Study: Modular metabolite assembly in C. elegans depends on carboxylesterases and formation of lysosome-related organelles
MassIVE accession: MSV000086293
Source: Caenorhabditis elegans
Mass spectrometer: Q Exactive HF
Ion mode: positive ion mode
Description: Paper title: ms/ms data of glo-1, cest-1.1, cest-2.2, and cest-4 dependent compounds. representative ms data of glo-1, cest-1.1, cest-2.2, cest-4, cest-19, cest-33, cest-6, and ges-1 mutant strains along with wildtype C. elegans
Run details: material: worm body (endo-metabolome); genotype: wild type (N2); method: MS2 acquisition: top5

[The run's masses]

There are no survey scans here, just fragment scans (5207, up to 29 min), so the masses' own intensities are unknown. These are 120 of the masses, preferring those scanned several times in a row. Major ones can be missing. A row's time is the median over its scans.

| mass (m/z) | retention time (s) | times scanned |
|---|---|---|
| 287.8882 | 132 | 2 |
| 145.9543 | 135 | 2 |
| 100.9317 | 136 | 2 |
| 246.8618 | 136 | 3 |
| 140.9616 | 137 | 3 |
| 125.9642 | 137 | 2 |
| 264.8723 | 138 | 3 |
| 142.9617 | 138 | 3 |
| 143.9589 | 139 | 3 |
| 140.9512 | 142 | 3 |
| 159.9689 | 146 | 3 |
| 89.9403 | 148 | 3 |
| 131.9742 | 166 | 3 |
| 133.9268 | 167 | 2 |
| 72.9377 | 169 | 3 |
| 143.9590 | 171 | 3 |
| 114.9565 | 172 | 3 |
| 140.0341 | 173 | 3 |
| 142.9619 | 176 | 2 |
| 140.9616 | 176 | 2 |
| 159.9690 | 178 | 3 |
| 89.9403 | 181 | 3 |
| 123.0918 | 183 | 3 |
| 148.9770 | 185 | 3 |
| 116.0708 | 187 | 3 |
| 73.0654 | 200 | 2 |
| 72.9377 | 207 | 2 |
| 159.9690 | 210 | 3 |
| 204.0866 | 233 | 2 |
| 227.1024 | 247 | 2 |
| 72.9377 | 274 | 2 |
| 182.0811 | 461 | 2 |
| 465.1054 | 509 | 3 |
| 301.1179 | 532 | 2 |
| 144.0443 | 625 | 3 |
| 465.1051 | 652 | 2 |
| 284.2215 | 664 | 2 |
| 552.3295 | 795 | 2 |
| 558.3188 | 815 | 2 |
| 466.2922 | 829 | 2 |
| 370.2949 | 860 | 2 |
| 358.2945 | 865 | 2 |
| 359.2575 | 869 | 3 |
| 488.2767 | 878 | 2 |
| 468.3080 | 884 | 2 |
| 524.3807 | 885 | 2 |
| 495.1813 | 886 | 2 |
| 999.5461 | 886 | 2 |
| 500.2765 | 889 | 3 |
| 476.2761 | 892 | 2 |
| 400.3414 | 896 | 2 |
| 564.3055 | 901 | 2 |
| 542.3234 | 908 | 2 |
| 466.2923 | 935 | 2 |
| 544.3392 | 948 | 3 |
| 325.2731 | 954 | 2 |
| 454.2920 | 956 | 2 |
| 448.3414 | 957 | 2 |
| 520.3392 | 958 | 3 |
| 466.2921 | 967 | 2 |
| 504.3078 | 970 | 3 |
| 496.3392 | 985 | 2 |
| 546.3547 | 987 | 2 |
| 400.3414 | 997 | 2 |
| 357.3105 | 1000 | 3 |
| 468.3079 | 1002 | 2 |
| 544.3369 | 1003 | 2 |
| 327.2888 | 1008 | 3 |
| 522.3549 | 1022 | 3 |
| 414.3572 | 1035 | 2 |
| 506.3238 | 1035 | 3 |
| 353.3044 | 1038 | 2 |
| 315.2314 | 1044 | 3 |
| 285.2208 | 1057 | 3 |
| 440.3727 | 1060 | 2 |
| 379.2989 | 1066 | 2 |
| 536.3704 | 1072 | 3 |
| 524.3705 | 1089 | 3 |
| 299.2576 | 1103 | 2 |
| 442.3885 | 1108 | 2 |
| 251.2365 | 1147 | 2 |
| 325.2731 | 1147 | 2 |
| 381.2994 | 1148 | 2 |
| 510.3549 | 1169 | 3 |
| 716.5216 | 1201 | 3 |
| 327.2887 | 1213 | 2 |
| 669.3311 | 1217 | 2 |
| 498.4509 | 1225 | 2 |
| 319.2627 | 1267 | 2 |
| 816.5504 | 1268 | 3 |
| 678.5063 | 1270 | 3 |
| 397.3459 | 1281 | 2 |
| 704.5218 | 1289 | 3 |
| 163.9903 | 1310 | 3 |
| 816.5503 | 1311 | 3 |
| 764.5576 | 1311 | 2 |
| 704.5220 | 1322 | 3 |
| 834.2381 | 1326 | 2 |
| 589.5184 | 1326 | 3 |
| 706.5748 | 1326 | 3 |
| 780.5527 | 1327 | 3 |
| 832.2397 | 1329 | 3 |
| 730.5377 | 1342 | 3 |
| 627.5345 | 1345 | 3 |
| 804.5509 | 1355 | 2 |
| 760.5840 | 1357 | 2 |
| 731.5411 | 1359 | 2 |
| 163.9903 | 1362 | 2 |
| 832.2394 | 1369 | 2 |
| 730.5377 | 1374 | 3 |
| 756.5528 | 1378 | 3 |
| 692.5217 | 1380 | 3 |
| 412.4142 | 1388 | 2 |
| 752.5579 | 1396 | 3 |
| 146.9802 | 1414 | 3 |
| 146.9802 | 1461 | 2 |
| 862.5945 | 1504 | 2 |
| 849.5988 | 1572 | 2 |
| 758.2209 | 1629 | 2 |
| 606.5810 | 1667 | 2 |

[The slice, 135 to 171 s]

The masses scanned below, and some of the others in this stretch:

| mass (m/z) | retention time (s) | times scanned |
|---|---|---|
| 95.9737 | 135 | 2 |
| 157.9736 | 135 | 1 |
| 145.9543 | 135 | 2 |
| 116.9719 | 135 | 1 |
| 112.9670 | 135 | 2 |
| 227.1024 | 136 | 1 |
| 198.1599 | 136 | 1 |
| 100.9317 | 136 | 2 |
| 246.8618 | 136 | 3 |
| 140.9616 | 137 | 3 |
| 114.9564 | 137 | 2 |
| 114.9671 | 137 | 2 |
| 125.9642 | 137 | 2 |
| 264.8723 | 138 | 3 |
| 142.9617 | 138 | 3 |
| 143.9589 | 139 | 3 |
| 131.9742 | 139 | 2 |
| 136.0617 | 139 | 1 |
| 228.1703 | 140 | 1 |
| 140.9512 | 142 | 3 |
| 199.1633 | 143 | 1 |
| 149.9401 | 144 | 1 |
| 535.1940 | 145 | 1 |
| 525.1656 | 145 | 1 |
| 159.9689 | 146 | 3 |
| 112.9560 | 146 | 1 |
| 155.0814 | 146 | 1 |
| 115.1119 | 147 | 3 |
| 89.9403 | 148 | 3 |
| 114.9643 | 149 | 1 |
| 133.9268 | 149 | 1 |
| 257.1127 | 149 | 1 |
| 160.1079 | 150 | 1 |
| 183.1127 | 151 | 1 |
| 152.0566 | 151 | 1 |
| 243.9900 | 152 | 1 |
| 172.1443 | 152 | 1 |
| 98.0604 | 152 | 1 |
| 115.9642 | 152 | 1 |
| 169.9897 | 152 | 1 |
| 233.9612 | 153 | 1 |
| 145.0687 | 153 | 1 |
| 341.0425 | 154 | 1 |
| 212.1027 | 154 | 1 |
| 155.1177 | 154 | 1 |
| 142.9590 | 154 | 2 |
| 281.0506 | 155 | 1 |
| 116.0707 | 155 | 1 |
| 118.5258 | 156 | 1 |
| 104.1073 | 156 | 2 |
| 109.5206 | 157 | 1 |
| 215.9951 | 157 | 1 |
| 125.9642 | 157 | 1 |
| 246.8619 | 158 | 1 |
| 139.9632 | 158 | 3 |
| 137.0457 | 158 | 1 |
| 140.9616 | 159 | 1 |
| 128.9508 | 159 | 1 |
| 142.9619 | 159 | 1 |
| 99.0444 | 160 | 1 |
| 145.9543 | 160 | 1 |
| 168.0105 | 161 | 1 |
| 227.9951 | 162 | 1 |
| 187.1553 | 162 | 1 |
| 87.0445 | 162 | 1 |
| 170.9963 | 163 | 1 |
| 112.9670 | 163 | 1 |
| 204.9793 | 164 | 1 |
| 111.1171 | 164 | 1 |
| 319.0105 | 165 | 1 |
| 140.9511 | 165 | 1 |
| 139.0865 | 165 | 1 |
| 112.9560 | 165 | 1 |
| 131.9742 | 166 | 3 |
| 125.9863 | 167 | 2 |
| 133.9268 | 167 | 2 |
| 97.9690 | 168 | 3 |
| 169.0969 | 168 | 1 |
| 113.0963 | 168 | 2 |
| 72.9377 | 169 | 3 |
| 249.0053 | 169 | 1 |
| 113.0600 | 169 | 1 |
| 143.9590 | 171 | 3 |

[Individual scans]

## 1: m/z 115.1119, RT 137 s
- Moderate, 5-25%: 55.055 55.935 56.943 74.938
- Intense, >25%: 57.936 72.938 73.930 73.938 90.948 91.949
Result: Reads as inorganic or metal-containing ion.

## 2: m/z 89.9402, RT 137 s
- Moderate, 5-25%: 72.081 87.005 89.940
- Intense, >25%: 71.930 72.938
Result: Reads as inorganic or metal-containing ion.

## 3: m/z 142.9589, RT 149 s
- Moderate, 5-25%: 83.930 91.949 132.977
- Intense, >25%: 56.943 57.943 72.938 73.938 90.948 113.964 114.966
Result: Reads as inorganic or metal-containing ion.

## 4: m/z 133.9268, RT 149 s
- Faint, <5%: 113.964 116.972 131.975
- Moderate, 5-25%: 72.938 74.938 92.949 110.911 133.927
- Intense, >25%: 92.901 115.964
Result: Reads as inorganic or metal-containing ion.

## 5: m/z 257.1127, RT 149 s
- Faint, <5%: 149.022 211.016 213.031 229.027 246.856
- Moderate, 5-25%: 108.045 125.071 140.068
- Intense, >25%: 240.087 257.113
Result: Best ion formula, uncertain: C11H17N2O5+. The call may need more than this one scan.
Peaks:
  257.113: C11H17N2O5+ (precursor)
  240.087: C11H14NO5+ (NH3 lost)
  125.071: C6H9N2O+
  108.045: C6H6NO+
Candidates for C11H16N2O5 [M+H]+, with the chance of each:
  1-(beta-Ribofuranosyl)-1,4-dihydronicotinamide, NC(=O)C1=CN(C2OC(CO)C(O)C2O)C=CC1 0.25
  O=C(NC1OC(CO)C(O)C1O)C1C=NC=CC1 0.04
  none of these 0.71

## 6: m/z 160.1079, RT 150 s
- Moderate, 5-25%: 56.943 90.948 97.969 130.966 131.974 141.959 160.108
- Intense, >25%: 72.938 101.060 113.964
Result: Reads as inorganic or metal-containing ion.

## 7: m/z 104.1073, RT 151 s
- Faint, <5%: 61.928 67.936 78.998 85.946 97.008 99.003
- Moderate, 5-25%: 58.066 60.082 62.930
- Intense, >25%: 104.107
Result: [M]+ of C5H14NO; a weak lead is Choline, C[N+](C)(C)CCO or something close to it. Likely class: Organonitrogen compounds.
Peaks:
  104.107: C5H14NO+ (precursor)
  60.082: C3H10N+ (C2H4O lost)
  58.066: C3H8N+ (C2H6O lost)
Candidates for C5H14NO [M]+, with the chance of each:
  Choline, C[N+](C)(C)CCO 0.44
  none of these 0.56

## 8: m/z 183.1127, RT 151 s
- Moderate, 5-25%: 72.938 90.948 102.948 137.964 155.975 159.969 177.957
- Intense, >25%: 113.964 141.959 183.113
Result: Reads as inorganic or metal-containing ion.

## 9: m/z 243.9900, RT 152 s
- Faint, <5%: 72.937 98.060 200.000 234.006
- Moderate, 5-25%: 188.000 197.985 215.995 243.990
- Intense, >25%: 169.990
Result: Precursor loses CO to 215.995, C2H2O3 to 169.990.

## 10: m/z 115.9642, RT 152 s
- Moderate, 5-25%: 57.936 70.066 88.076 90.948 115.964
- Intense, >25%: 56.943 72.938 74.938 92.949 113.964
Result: Reads as inorganic or metal-containing ion.

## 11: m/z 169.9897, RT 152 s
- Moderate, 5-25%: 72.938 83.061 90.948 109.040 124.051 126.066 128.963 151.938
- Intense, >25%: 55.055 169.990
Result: Not annotated.

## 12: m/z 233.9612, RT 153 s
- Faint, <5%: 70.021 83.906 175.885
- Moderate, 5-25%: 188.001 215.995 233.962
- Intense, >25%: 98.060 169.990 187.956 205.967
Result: Precursor loses CO to 205.967, CH2O2 to 187.956.

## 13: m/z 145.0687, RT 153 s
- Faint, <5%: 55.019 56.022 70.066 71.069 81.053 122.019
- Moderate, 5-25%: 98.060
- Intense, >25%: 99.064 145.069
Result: Ion formula C6H10NO3+; adduct and structure open. The selected precursor is its M+1 isotope peak.

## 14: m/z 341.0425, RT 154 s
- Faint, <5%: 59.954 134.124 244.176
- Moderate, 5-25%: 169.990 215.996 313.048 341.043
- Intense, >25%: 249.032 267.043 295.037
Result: Precursor loses CO to 313.048, CH2O2 to 295.037, C2H2O3 to 267.043.

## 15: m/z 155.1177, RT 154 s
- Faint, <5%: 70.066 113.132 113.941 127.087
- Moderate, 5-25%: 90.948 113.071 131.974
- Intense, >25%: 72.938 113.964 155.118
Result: Ion formula C8H15N2O+; adduct and structure open. A better scan would help confirm this. Some main peaks are unassigned, so the spectrum may be mixed.

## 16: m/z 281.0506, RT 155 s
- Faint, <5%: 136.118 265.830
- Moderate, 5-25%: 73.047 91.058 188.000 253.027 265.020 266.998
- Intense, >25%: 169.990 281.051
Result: Reads as siloxane background ion. A better scan would help confirm this.

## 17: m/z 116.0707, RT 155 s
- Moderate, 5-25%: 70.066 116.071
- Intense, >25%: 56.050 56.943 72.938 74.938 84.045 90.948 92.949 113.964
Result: Best ion formula, uncertain: C5H10NO2+. Some main peaks are unassigned, so the spectrum may be mixed.

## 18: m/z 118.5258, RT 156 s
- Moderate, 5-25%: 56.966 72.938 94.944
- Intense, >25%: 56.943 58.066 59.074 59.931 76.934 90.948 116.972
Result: Reads as inorganic or metal-containing ion.

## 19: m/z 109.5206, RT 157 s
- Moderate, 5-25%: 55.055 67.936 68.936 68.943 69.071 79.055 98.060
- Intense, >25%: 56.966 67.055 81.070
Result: Not annotated.

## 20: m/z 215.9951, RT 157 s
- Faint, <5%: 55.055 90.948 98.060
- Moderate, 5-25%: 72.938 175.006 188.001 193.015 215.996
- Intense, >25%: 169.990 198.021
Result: Precursor loses CO to 188.001, CH2O2 to 169.990.

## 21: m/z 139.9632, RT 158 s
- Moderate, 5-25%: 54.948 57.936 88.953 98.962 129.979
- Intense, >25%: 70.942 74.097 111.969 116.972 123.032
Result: Reads as inorganic or metal-containing ion.

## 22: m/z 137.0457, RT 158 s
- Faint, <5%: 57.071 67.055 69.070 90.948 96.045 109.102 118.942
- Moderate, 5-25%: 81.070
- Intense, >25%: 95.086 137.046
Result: Likely formula C5H4N4O ([M+H]+, ion C5H5N4O+).

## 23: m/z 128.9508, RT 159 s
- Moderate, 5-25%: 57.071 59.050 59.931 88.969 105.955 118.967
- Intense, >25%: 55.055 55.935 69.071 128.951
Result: Unassigned.

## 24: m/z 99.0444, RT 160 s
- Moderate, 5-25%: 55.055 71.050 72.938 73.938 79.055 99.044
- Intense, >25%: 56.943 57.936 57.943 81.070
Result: Likely formula C5H6O2 ([M+H]+, ion C5H7O2+). Some main peaks are unassigned, so the spectrum may be mixed.

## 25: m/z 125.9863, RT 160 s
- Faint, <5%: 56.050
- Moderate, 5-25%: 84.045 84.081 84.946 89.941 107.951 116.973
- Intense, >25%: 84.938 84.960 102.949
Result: Reads as inorganic or metal-containing ion.

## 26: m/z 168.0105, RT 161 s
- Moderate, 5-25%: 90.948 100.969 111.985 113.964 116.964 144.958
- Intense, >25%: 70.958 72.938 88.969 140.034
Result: Reads as inorganic or metal-containing ion.

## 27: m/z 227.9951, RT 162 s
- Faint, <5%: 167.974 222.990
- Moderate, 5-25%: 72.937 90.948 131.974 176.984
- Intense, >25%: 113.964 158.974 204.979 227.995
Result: Reads as inorganic or metal-containing ion.

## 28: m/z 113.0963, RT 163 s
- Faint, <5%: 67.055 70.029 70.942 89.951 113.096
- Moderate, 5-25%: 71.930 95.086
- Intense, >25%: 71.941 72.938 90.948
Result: Best ion formula, uncertain: C7H13O+. Some main peaks are unassigned, so the spectrum may be mixed.

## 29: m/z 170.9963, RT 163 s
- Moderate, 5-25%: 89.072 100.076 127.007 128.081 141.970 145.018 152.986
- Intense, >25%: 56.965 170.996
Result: Probably not a sample metabolite as such: calcium adduct ion, CaC5H7O4+.

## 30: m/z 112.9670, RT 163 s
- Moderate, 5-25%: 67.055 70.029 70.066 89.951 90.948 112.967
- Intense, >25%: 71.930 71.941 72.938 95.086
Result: Reads as inorganic or metal-containing ion.

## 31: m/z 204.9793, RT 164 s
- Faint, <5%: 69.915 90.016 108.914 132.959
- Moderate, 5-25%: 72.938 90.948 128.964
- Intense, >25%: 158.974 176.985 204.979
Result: Reads as inorganic or metal-containing ion.

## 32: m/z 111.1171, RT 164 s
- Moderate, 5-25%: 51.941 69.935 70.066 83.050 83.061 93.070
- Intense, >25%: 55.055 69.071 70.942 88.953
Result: Precursor loses C3H6 to 69.071, C4H8 to 55.055. Low-mass fragments fit 69.071 C5H9+.

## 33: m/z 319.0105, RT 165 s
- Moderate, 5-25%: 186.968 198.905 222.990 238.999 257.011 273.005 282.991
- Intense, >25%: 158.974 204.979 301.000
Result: Probably not a sample metabolite as such: iron adduct ion, FeC10H15O8+.

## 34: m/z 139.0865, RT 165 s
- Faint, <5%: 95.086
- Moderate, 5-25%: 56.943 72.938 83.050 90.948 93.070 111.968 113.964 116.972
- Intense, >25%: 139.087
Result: Best ion formula, uncertain: C7H11N2O+.

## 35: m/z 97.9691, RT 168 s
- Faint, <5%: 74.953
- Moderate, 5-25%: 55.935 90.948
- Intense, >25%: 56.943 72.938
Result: Reads as inorganic or metal-containing ion.

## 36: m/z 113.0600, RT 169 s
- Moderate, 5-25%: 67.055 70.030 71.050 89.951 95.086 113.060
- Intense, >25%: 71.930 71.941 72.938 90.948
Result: Likely formula C6H8O2 ([M+H]+, ion C6H9O2+). Some main peaks are unassigned, so the spectrum may be mixed.

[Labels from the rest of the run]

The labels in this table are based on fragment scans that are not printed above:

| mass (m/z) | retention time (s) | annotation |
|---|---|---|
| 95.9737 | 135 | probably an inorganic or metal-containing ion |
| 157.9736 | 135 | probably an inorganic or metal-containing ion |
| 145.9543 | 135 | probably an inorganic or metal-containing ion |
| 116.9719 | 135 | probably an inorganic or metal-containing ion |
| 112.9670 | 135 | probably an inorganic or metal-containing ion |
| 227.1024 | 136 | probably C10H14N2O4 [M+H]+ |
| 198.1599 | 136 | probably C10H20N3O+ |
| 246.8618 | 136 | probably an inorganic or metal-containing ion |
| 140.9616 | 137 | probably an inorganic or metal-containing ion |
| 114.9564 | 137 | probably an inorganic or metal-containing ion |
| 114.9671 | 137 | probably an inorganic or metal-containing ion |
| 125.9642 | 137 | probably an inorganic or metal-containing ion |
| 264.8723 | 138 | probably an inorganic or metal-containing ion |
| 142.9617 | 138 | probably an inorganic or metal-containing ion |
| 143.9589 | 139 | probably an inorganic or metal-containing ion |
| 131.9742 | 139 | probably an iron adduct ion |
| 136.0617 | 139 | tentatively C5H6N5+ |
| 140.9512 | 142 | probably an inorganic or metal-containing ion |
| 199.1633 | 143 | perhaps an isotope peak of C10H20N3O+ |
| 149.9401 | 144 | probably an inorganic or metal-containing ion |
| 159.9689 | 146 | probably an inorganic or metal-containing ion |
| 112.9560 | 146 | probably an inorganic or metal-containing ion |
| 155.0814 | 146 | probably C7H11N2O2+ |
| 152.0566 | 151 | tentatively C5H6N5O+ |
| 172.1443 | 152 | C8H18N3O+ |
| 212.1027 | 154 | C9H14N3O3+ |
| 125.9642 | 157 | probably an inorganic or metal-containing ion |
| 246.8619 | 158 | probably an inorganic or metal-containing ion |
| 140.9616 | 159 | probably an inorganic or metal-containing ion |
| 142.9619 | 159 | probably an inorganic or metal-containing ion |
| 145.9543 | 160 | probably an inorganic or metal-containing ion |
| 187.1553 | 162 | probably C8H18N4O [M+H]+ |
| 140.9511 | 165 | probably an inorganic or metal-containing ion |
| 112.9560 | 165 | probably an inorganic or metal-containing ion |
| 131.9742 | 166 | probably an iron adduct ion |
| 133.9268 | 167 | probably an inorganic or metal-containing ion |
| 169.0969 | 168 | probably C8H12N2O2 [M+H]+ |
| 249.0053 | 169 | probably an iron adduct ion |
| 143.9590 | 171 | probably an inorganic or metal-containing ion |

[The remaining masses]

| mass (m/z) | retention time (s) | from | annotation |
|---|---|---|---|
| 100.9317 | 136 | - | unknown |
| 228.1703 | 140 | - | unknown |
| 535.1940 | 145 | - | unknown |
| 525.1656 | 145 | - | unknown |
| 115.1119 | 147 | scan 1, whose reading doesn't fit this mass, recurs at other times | unknown (perhaps background, or a peak's tail) |
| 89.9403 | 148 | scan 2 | probably an inorganic or metal-containing ion |
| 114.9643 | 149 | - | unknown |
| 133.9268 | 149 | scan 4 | probably an inorganic or metal-containing ion |
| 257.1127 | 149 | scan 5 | tentatively C11H17N2O5+ |
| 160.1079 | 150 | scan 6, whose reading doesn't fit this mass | unknown |
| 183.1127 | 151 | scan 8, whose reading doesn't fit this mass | unknown |
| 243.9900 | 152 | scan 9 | unknown |
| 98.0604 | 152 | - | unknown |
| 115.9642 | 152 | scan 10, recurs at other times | probably an inorganic or metal-containing ion (perhaps background, or a peak's tail) |
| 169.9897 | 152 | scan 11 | unknown |
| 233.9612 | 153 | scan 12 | unknown |
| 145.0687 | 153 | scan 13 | perhaps an isotope peak of C6H10NO3+ |
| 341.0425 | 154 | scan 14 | unknown |
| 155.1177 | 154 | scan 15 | probably C8H15N2O+ (the spectrum may be mixed) |
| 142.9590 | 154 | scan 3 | probably an inorganic or metal-containing ion |
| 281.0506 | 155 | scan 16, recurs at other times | probably a siloxane background ion (perhaps background, or a peak's tail) |
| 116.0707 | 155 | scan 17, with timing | probably [M+NH4]+ of the molecule that gives 99.0444 (C5H6O2) |
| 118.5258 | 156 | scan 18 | probably an inorganic or metal-containing ion |
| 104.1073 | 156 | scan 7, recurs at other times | tentatively Choline or an isomer, C5H14NO [M]+ (perhaps background, or a peak's tail) |
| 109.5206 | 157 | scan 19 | unknown |
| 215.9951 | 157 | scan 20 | unknown |
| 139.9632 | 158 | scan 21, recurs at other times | probably an inorganic or metal-containing ion (perhaps background, or a peak's tail) |
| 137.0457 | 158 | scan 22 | probably C5H4N4O [M+H]+ |
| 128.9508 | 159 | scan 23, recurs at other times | unknown (perhaps background, or a peak's tail) |
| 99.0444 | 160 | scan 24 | probably C5H6O2 [M+H]+ (the spectrum may be mixed) |
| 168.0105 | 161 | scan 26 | probably an inorganic or metal-containing ion |
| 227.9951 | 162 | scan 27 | probably an inorganic or metal-containing ion |
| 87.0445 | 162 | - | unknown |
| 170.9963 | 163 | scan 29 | probably a calcium adduct ion |
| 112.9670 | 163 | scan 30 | probably an inorganic or metal-containing ion |
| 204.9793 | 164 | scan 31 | probably an inorganic or metal-containing ion |
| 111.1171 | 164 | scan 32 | unknown |
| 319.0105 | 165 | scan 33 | probably an iron adduct ion |
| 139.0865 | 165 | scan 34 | tentatively C7H11N2O+ |
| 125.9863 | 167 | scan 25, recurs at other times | probably an inorganic or metal-containing ion (perhaps background, or a peak's tail) |
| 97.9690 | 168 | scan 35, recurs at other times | probably an inorganic or metal-containing ion (perhaps background, or a peak's tail) |
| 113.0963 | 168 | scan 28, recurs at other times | tentatively C7H13O+ (the spectrum may be mixed) (perhaps background, or a peak's tail) |
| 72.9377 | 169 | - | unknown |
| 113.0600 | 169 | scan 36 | probably C6H8O2 [M+H]+ (the spectrum may be mixed) |

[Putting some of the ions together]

- At 160 s, 2 masses probably come from one molecule, C5H6O2: 99.0444 [M+H]+ and 116.0707 [M+NH4]+.